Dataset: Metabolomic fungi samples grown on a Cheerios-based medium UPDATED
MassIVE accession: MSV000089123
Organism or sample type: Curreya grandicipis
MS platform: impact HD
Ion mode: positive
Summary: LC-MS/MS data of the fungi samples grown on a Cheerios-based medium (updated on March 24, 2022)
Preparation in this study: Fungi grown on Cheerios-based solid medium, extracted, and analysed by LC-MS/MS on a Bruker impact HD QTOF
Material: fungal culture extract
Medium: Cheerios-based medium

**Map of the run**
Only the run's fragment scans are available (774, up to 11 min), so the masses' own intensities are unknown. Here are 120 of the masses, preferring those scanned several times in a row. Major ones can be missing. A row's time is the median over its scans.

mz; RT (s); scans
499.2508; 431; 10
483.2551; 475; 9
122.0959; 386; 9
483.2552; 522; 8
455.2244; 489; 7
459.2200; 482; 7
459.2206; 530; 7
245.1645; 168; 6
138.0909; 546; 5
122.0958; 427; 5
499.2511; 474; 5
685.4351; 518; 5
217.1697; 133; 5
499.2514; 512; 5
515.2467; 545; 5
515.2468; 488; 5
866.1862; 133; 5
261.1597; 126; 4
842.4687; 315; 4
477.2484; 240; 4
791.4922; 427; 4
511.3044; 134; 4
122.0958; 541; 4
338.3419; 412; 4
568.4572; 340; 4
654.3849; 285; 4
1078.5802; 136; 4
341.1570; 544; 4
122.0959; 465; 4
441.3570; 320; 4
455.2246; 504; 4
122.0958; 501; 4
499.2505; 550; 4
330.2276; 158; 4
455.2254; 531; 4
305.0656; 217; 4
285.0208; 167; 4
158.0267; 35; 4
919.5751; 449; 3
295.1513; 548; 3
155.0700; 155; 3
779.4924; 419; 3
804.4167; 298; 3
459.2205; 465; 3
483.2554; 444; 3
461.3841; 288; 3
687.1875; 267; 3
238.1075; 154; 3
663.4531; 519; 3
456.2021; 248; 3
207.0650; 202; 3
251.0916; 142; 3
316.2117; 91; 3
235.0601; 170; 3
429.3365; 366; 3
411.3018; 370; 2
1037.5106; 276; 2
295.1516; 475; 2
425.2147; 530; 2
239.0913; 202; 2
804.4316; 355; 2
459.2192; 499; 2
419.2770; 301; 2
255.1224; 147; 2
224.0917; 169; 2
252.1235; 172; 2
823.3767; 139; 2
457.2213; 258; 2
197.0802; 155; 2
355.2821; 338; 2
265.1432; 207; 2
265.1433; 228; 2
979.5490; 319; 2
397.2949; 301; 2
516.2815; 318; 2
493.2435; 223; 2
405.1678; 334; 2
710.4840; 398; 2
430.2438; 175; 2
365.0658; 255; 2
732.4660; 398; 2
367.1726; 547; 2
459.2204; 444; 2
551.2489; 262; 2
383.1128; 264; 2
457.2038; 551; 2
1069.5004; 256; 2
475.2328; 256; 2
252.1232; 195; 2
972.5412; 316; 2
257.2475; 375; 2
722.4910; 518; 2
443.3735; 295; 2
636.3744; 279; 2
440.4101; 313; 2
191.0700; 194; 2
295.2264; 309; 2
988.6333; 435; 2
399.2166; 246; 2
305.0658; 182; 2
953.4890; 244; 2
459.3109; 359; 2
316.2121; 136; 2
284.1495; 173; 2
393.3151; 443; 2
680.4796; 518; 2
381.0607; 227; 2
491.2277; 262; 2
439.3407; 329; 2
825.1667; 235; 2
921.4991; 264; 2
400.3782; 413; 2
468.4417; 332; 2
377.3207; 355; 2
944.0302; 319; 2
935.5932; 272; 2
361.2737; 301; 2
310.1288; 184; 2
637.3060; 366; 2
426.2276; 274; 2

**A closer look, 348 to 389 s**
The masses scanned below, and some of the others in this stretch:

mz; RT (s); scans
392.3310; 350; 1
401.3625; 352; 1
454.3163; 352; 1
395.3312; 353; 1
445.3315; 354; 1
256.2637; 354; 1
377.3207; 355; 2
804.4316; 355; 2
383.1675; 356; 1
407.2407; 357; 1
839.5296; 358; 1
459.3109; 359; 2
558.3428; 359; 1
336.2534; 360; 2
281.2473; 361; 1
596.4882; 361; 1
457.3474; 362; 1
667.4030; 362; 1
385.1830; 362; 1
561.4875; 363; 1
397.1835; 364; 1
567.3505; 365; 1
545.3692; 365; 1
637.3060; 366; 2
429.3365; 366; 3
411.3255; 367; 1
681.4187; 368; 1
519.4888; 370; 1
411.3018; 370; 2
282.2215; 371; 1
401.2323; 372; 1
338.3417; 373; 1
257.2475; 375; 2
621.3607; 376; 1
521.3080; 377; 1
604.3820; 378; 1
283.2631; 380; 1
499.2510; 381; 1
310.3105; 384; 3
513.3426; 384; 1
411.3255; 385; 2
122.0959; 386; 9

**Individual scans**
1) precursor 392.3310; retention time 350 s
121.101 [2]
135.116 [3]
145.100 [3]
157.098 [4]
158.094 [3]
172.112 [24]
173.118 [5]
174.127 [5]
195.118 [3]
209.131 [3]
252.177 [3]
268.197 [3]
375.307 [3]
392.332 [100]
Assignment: Small ions: 174.127 C12H16N+, 172.112 C12H14N+, 135.116 C10H15+, 121.101 C9H13+. Candidate ion formulas, none certain: C28H42N+, score 0.33.

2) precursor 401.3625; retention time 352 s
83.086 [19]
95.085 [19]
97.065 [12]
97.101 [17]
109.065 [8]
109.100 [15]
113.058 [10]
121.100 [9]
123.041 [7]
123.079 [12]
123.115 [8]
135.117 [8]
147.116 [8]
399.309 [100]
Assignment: Ion formula probably C24H49O4+.

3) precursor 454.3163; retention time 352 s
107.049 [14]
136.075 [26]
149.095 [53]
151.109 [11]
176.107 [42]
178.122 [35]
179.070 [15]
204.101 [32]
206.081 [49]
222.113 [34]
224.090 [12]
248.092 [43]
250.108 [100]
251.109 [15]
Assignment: Ion formula probably C25H44NO6+. This ion alone may not settle the call. (p = 0.79).
Annotated peaks:
107.049 = C7H7O+
136.075 = C8H10NO+
149.095 = C10H13O+
176.107 = C11H14NO+
178.122 = C11H16NO+
179.070 = C10H11O3+
204.101 = C12H14NO2+
206.081 = C11H12NO3+
222.113 = C12H16NO3+
224.090 = C11H14NO4+
248.092 = C13H14NO4+

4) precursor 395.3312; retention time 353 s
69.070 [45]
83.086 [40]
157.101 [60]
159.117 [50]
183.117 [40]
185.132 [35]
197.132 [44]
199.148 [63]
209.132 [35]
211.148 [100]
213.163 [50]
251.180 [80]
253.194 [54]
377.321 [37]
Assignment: Ion formula C28H43O+; adduct and structure open. (p = 1.00). Class: Steroids and steroid derivatives.
Annotated peaks:
69.070 = C5H9+
83.086 = C6H11+
157.101 = C12H13+
159.117 = C12H15+
183.117 = C14H15+
185.132 = C14H17+
197.132 = C15H17+
199.148 = C15H19+
209.132 = C16H17+
211.148 = C16H19+
213.163 = C16H21+
253.194 = C19H25+
Chance of each structure:
0.20 Cerevisterol, CC(C)C(C)C=CC(C)C1CCC2C3=CC(O)C4(O)CC(O)CCC4(C)C3CCC21C as [M+H-2H2O]+
0.14 ergosta-5,7,22,24(28)-tetraen-3beta-ol, C=C(C=CC(C)C1CCC2C3=CC=C4CC(O)CCC4(C)C3CCC21C)C(C)C as [M+H]+
0.06 2beta,3beta,12alpha-trihydroxyergosta-7,22-diene, CC(C)C(C)C=CC(C)C1CCC2C3=CCC4CC(O)C(O)CC4(C)C3CC(O)C21C as [M+H-2H2O]+
0.60 something else

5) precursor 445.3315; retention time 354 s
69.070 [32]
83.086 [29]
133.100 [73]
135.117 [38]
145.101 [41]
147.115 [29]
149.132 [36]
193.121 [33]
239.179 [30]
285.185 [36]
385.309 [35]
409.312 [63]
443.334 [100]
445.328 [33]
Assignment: Ion C28H45O4+, likely [M+H]+ of C28H44O4; structure open. (p = 0.86).
Annotated peaks:
69.070 = C5H9+
133.100 = C10H13+
135.117 = C10H15+
145.101 = C11H13+
149.132 = C11H17+
193.121 = C12H17O2+
239.179 = C18H23+
285.185 = C19H25O2+
385.309 = C26H41O2+ (C2H4O2 lost)
445.328 = precursor

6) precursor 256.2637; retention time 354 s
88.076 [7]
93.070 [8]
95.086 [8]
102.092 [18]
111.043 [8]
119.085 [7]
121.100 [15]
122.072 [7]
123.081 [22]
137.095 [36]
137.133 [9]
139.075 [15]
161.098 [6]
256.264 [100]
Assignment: Ion formula C16H34NO+; adduct and structure open. This scan alone may not settle the call.

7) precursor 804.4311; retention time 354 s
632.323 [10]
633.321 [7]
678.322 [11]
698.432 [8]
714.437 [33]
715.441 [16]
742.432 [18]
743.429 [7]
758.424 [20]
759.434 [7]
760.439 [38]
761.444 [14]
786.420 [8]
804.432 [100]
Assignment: Losses from the precursor: H2O to 786.420, CO2 to 760.439, CH2O2 to 758.424.

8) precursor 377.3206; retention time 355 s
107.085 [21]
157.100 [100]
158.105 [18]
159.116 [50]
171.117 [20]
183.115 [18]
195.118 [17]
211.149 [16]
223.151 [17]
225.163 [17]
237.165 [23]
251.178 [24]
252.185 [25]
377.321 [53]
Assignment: Candidate ion formulas, none certain: C28H41+, score 0.70. If C28H41+: assigned ions: 251.178 C19H23+, 225.163 C17H21+, 183.115 C14H15+, 171.117 C13H15+, 159.116 C12H15+, 157.100 C12H13+, 107.085 C8H11+.

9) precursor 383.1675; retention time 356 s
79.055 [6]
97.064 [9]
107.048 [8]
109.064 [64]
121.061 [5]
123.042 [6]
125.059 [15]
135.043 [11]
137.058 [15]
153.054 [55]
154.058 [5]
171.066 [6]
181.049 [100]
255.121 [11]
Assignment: Small ions: 171.066 C9H7N4+, 125.059 C7H9O2+, 97.064 C6H9O+, 79.055 C6H7+. Candidate ion formulas, none certain: C15H23N6O6+, score 0.22.

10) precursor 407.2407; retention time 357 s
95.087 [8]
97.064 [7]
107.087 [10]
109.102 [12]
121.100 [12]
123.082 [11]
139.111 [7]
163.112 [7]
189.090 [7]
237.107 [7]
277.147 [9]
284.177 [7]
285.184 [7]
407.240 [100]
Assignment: Ion formula probably C21H36NaO6+. This scan alone may not settle the call.

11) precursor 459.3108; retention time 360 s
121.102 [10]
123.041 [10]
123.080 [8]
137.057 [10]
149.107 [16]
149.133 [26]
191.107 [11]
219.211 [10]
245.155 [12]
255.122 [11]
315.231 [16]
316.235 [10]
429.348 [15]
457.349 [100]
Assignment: Ion formula probably C28H43O5+. This scan alone may not settle the call. Much of the strong signal is not assigned to this ion.

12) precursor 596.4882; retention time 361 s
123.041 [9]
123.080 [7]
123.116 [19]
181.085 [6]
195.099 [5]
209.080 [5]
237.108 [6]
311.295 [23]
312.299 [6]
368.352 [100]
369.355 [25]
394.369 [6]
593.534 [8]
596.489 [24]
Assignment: Ion formula C35H66NO6+; adduct and structure open. This scan alone may not settle the call. (p = 0.91).
Annotated peaks:
123.116 = C9H15+
181.085 = C10H13O3+
209.080 = C11H13O4+
311.295 = C20H39O2+
368.352 = C23H46NO2+
596.489 = precursor

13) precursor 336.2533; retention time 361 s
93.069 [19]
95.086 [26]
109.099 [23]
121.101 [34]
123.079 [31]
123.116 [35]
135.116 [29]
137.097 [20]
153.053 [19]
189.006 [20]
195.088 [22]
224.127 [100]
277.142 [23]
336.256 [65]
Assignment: Candidate ion formulas, none certain: C20H34NO3+, score 0.55. Top candidate: [M+H]+ of C20H33NO3. If C20H34NO3+: fragments: 224.127 C12H18NO3+, 135.116 C10H15+, 123.116 C9H15+, 121.101 C9H13+, 95.086 C7H11+, 93.069 C7H9+.

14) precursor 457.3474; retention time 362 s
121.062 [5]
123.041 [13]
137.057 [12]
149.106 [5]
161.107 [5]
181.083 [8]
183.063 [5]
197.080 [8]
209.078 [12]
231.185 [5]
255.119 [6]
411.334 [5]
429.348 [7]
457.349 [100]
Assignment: Small ions: 161.107 C10H13N2+.

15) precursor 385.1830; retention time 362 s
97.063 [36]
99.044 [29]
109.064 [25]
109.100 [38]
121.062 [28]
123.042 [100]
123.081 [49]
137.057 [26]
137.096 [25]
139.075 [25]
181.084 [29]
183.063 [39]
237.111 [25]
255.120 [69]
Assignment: Small ions: 139.075 C8H11O2+, 137.096 C9H13O+, 109.100 C8H13+, 99.044 C5H7O2+.

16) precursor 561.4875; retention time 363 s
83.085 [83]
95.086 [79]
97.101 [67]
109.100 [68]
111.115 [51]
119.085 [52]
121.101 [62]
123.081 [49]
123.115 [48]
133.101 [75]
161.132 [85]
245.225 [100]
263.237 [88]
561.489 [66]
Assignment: Ion formula C36H65O4+; adduct and structure open. (p = 1.00). Class: Fatty Acyls.
Annotated peaks:
83.085 = C6H11+
95.086 = C7H11+
97.101 = C7H13+
109.100 = C8H13+
119.085 = C9H11+
121.101 = C9H13+
123.115 = C9H15+
133.101 = C10H13+
161.132 = C12H17+
245.225 = C18H29+
561.489 = precursor

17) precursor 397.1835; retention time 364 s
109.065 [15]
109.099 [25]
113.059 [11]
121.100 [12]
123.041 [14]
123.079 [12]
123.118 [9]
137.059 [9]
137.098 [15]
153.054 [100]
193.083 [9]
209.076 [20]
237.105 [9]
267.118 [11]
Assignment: Small ions: 153.054 C8H9O3+, 109.065 C7H9O+.

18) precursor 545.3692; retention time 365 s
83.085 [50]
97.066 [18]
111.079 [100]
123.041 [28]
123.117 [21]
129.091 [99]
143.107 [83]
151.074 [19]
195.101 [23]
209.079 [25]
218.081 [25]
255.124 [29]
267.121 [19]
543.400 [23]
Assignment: Small ions: 143.107 C8H15O2+, 129.091 C7H13O2+, 123.117 C9H15+, 83.085 C6H11+.

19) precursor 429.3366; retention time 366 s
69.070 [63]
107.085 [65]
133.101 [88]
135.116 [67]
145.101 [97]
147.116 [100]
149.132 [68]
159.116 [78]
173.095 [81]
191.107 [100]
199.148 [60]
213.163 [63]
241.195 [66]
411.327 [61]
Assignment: Ion C28H45O3+, likely [M+H]+ of C28H44O3; structure open. (p = 0.74). Class: Steroids and steroid derivatives.
Annotated peaks:
69.070 = C5H9+
107.085 = C8H11+
133.101 = C10H13+
135.116 = C10H15+
145.101 = C11H13+
147.116 = C11H15+
149.132 = C11H17+
159.116 = C12H15+
173.095 = C12H13O+
191.107 = C12H15O2+
199.148 = C15H19+
213.163 = C16H21+
241.195 = C18H25+

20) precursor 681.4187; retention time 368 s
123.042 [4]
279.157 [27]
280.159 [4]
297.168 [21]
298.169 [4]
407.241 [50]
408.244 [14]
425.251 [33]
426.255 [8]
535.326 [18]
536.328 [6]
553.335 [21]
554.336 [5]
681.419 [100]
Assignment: Ion formula probably C35H62NaO11+. (p = 0.61).
Annotated peaks:
279.157 = C16H23O4+
297.168 = C16H25O5+
407.241 = C23H35O6+
681.419 = precursor

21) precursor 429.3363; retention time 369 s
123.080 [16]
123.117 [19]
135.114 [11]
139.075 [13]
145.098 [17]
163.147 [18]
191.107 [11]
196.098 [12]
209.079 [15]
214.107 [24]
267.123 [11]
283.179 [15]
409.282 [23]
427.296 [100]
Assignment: Ion formula probably C28H45O3+. Much of the strong signal is not assigned to this ion.

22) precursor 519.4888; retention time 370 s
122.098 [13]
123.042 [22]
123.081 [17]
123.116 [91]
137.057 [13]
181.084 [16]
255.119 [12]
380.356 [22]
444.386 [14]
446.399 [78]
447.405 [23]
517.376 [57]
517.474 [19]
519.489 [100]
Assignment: Ion formula probably C33H63N2O2+. This scan alone may not settle the call.

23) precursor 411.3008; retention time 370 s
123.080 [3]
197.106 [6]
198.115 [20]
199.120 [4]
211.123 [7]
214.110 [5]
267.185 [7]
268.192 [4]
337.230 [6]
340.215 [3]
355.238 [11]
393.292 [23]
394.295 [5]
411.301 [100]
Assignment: Losses from the precursor: C4H8 to 355.238.

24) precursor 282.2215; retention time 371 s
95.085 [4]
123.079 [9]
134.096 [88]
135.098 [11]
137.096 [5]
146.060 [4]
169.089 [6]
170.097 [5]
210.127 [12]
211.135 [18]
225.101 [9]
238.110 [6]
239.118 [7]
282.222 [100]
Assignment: Ion formula C20H28N+; adduct and structure open. This scan alone may not settle the call. (p = 0.98).
Annotated peaks:
95.085 = C7H11+
134.096 = C9H12N+
210.127 = C15H16N+ (C5H12 lost)
211.135 = C15H17N+•
282.222 = precursor
Chance of each structure for C20H27N [M+H]+:
0.24 N-phenyl-4-(2,4,4-trimethylpentan-2-yl)aniline, CC(C)(C)CC(C)(C)c1ccc(Nc2ccccc2)cc1
0.76 something else

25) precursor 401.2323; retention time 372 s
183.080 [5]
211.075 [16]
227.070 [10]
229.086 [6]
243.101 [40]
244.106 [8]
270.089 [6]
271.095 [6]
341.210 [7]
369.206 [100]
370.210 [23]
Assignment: Ion C24H33O5+, likely [M+H]+ of C24H32O5; structure open.

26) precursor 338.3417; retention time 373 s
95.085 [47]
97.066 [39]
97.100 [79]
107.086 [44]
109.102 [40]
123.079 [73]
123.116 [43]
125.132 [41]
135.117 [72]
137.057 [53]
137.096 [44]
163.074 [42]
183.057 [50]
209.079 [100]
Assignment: Ion formula probably C22H44NO+. The call may need more than this one scan.

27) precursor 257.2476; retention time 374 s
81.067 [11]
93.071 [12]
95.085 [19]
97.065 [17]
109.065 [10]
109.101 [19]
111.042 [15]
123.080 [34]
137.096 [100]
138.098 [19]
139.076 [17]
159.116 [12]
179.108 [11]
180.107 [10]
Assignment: Ion formula probably C16H33O2+. This scan alone may not settle the call.

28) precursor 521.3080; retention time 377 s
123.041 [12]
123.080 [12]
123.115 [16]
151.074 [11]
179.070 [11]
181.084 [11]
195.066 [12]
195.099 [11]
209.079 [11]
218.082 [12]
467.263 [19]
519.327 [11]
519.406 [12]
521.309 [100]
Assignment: Ion C27H46NaO8+, likely [M+Na]+ of C27H46O8; structure open. This scan alone may not settle the call. (p = 0.80).
Annotated peaks:
151.074 = C9H11O2+
179.070 = C10H11O3+
181.084 = C10H13O3+
195.099 = C9H16NaO3+
209.079 = C9H14NaO4+
521.309 = precursor

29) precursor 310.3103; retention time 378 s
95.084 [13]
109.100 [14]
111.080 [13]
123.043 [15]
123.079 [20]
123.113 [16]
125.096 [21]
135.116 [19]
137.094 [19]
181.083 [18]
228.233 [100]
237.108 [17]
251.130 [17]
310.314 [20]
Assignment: Ion formula probably C20H40NO+.

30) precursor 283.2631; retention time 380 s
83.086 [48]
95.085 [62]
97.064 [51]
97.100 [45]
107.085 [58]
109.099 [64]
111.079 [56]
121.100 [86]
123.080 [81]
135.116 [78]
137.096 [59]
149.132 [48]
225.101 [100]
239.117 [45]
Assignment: Ion C18H35O2+, likely [M+H]+ of C18H34O2; structure open. (p = 0.82).
Annotated peaks:
83.086 = C6H11+
95.085 = C7H11+
97.064 = C6H9O+
97.100 = C7H13+
107.085 = C8H11+
111.079 = C7H11O+
121.100 = C9H13+
135.116 = C10H15+
137.096 = C9H13O+
149.132 = C11H17+

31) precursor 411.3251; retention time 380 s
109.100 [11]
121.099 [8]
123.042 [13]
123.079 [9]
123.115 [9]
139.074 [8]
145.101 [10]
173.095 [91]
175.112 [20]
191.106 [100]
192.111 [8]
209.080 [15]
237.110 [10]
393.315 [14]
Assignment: Ion C28H43O2+, likely [M+H]+ of C28H42O2; structure open. (p = 0.80). Class: Steroids and steroid derivatives.
Annotated peaks:
109.100 = C8H13+
139.074 = C8H11O2+
145.101 = C11H13+
173.095 = C12H13O+
191.106 = C12H15O2+
393.315 = C28H41O+ (H2O lost)
Chance of each structure:
0.13 C=C(CCC(C)C1CCC2C3=C(CCC21C)C1(C)CCC(O)CC1=CC3=O)C(C)C as [M+H]+ (in silico)
0.07 Ergosterol peroxide, CC(C)C(C)C=CC(C)C1CCC2C1(C)CCC1C23C=CC2(CC(O)CCC12C)OO3 as [M+H-H2O]+
0.80 something else

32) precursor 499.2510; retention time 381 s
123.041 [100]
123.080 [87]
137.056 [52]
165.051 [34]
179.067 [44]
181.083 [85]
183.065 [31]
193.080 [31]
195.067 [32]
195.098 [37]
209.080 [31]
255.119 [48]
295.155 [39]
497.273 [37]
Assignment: Unassigned.

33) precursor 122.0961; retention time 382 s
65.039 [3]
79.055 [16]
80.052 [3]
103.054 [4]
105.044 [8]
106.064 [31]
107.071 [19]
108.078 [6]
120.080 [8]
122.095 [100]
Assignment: Ion C8H12N+, likely [M+H]+ of C8H11N; structure open. (p = 0.97). Class: Pyridines and derivatives.
Annotated peaks:
65.039 = C5H5+ (C3H7N lost)
79.055 = C6H7+ (C2H5N lost)
106.064 = C7H8N+ (CH4 lost)
122.095 = precursor
Chance of each structure for C8H11N [M+H]+:
0.38 2,4,6-Trimethylpyridine, Cc1cc(C)nc(C)c1
0.04 2,3,6-trimethylpyridine, Cc1ccc(C)c(C)n1
0.58 something else

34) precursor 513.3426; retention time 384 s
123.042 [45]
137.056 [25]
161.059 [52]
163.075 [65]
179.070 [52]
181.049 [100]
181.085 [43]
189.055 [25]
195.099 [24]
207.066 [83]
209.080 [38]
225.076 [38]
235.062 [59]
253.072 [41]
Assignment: Ion C28H49O8+, likely [M+H]+ of C28H48O8; structure open.

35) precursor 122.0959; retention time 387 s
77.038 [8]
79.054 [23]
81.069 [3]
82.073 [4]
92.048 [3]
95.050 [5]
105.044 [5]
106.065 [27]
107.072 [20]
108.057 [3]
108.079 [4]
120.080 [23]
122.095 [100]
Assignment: Ion C8H12N+, likely [M+H]+ of C8H11N; structure open. (p = 0.89).
Annotated peaks:
77.038 = C6H5+ (C2H7N lost)
79.054 = C6H7+ (C2H5N lost)
81.069 = C6H9+ (C2H3N lost)
92.048 = C6H6N+ (C2H6 lost)
106.065 = C7H8N+ (CH4 lost)
107.072 = C7H9N+•
122.095 = precursor
Chance of each structure for C8H11N [M+H]+:
0.21 2,4,6-Trimethylpyridine, Cc1cc(C)nc(C)c1
0.04 3,5-Xylidine, Cc1cc(C)cc(N)c1
0.03 2,3-Xylidine, Cc1cccc(N)c1C
0.03 2,4-Dimethylaniline, Cc1ccc(N)c(C)c1
0.69 something else

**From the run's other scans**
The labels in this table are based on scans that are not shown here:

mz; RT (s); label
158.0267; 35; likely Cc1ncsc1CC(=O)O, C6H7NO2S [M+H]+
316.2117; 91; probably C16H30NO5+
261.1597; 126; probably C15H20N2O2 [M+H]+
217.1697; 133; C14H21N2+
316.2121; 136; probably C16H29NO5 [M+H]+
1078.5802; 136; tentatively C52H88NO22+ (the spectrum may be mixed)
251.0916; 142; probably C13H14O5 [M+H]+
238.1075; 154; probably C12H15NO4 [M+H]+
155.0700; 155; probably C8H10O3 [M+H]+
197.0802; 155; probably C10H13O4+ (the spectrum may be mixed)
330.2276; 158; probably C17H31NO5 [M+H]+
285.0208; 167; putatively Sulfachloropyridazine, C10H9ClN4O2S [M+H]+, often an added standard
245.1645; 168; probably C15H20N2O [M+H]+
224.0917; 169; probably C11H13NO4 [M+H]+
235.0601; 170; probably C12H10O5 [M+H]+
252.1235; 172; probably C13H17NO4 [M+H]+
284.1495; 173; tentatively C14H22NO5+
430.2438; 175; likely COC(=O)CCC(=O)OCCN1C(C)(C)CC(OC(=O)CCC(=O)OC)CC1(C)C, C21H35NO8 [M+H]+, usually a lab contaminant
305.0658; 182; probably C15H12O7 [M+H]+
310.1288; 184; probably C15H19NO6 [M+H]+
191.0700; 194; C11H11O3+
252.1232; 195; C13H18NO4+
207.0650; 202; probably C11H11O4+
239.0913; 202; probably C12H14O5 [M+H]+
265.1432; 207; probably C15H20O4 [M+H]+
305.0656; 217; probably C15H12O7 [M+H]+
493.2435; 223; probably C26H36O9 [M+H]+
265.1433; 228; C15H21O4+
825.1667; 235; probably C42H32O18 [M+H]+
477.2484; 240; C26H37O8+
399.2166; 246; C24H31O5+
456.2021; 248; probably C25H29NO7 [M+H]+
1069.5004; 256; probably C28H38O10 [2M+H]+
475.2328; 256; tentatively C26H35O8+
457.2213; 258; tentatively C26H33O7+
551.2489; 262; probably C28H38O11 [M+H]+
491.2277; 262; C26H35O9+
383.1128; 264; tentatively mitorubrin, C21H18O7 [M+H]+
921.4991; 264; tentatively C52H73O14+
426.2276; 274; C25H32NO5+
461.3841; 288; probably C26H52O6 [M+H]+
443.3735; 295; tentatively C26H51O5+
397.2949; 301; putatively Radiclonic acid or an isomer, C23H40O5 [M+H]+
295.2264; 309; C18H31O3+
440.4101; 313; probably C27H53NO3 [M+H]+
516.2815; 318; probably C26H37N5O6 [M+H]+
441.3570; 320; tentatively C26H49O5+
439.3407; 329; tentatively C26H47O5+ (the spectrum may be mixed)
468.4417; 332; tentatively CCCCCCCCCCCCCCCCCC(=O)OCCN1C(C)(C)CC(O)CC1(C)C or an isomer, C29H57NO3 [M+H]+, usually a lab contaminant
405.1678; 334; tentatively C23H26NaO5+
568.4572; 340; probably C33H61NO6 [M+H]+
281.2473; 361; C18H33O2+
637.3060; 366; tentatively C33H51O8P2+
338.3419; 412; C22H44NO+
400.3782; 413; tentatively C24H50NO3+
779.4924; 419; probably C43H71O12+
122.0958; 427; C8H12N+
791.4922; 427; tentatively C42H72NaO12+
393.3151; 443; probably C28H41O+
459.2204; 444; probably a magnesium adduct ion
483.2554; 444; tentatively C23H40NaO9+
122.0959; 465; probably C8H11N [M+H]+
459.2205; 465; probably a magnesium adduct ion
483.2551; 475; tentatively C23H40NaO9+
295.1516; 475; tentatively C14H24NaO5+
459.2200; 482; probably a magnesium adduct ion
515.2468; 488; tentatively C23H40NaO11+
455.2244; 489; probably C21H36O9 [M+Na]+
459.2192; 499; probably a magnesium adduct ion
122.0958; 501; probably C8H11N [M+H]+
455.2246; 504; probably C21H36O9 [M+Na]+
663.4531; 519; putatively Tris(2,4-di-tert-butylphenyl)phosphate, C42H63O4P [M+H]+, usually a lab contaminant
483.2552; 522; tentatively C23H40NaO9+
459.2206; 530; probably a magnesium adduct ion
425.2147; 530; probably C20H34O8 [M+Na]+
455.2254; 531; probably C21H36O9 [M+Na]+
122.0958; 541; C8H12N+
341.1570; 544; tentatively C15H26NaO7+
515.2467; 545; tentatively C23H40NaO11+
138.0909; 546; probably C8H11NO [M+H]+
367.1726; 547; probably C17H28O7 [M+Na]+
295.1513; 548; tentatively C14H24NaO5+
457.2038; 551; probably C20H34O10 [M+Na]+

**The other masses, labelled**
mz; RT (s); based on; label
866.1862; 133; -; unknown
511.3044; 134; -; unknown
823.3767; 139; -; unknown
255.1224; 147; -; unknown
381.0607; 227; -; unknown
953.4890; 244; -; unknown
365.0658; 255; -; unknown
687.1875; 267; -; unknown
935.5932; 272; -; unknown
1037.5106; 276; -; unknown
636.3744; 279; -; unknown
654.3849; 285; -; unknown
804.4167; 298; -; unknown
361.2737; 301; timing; probably [M+H-2H2O]+ of the molecule that gives 397.2949 (putatively Radiclonic acid or an isomer)
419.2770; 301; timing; probably [M+Na]+ of the molecule that gives 397.2949 (putatively Radiclonic acid or an isomer)
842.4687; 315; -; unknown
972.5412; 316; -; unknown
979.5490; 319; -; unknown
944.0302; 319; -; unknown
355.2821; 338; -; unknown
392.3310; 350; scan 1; unknown
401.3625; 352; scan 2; tentatively C24H49O4+
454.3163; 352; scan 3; tentatively C25H44NO6+
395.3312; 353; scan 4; C28H43O+
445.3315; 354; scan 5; probably C28H44O4 [M+H]+
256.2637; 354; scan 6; probably C16H34NO+
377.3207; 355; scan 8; unknown
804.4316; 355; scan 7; unknown
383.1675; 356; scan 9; unknown
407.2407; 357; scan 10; tentatively C21H36NaO6+
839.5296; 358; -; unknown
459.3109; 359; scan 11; tentatively C28H43O5+ (the spectrum may be mixed)
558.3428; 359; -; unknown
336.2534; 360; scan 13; unknown
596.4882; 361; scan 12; probably C35H66NO6+
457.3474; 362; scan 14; unknown
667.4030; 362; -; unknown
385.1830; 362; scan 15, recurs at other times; unknown (perhaps background, or a peak's tail)
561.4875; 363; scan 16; C36H65O4+
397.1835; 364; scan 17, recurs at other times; unknown (perhaps background, or a peak's tail)
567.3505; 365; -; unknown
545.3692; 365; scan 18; unknown
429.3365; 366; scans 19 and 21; probably C28H44O3 [M+H]+
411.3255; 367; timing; probably [M+H-H2O]+ of the molecule that gives 429.3365 (C28H44O3)
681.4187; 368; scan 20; tentatively C35H62NaO11+
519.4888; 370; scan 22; tentatively C33H63N2O2+
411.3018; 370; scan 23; unknown
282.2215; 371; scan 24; probably C20H28N+
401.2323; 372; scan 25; probably C24H32O5 [M+H]+
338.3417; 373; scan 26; tentatively C22H44NO+
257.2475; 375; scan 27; tentatively C16H33O2+
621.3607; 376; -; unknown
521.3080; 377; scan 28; probably C27H46O8 [M+Na]+
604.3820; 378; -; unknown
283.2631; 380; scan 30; probably C18H34O2 [M+H]+
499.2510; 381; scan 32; unknown
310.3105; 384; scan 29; tentatively C20H40NO+
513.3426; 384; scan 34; probably C28H48O8 [M+H]+
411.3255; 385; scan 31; probably C28H42O2 [M+H]+
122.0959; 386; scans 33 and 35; probably C8H11N [M+H]+
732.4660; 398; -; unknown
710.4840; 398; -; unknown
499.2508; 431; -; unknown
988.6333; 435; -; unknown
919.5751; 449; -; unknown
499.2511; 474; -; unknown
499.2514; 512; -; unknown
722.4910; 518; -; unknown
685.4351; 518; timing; probably [M+Na]+ of the molecule that gives 663.4531 (putatively Tris(2,4-di-tert-butylphenyl)phosphate), usually a lab contaminant
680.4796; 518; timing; probably [M+NH4]+ of the molecule that gives 663.4531 (putatively Tris(2,4-di-tert-butylphenyl)phosphate), usually a lab contaminant
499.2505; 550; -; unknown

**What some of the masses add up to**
- At 301 s, 3 masses probably come from one molecule, putatively Radiclonic acid or an isomer (C23H40O5): 397.2949 [M+H]+, 419.2770 [M+Na]+ and 361.2737 [M+H-2H2O]+.
- At 366 s, 2 masses probably come from one molecule, C28H44O3: 429.3365 [M+H]+ and 411.3255 [M+H-H2O]+.
- At 519 s, 3 masses probably come from one molecule, putatively Tris(2,4-di-tert-butylphenyl)phosphate (C42H63O4P), usually a lab contaminant: 663.4531 [M+H]+, 685.4351 [M+Na]+ and 680.4796 [M+NH4]+.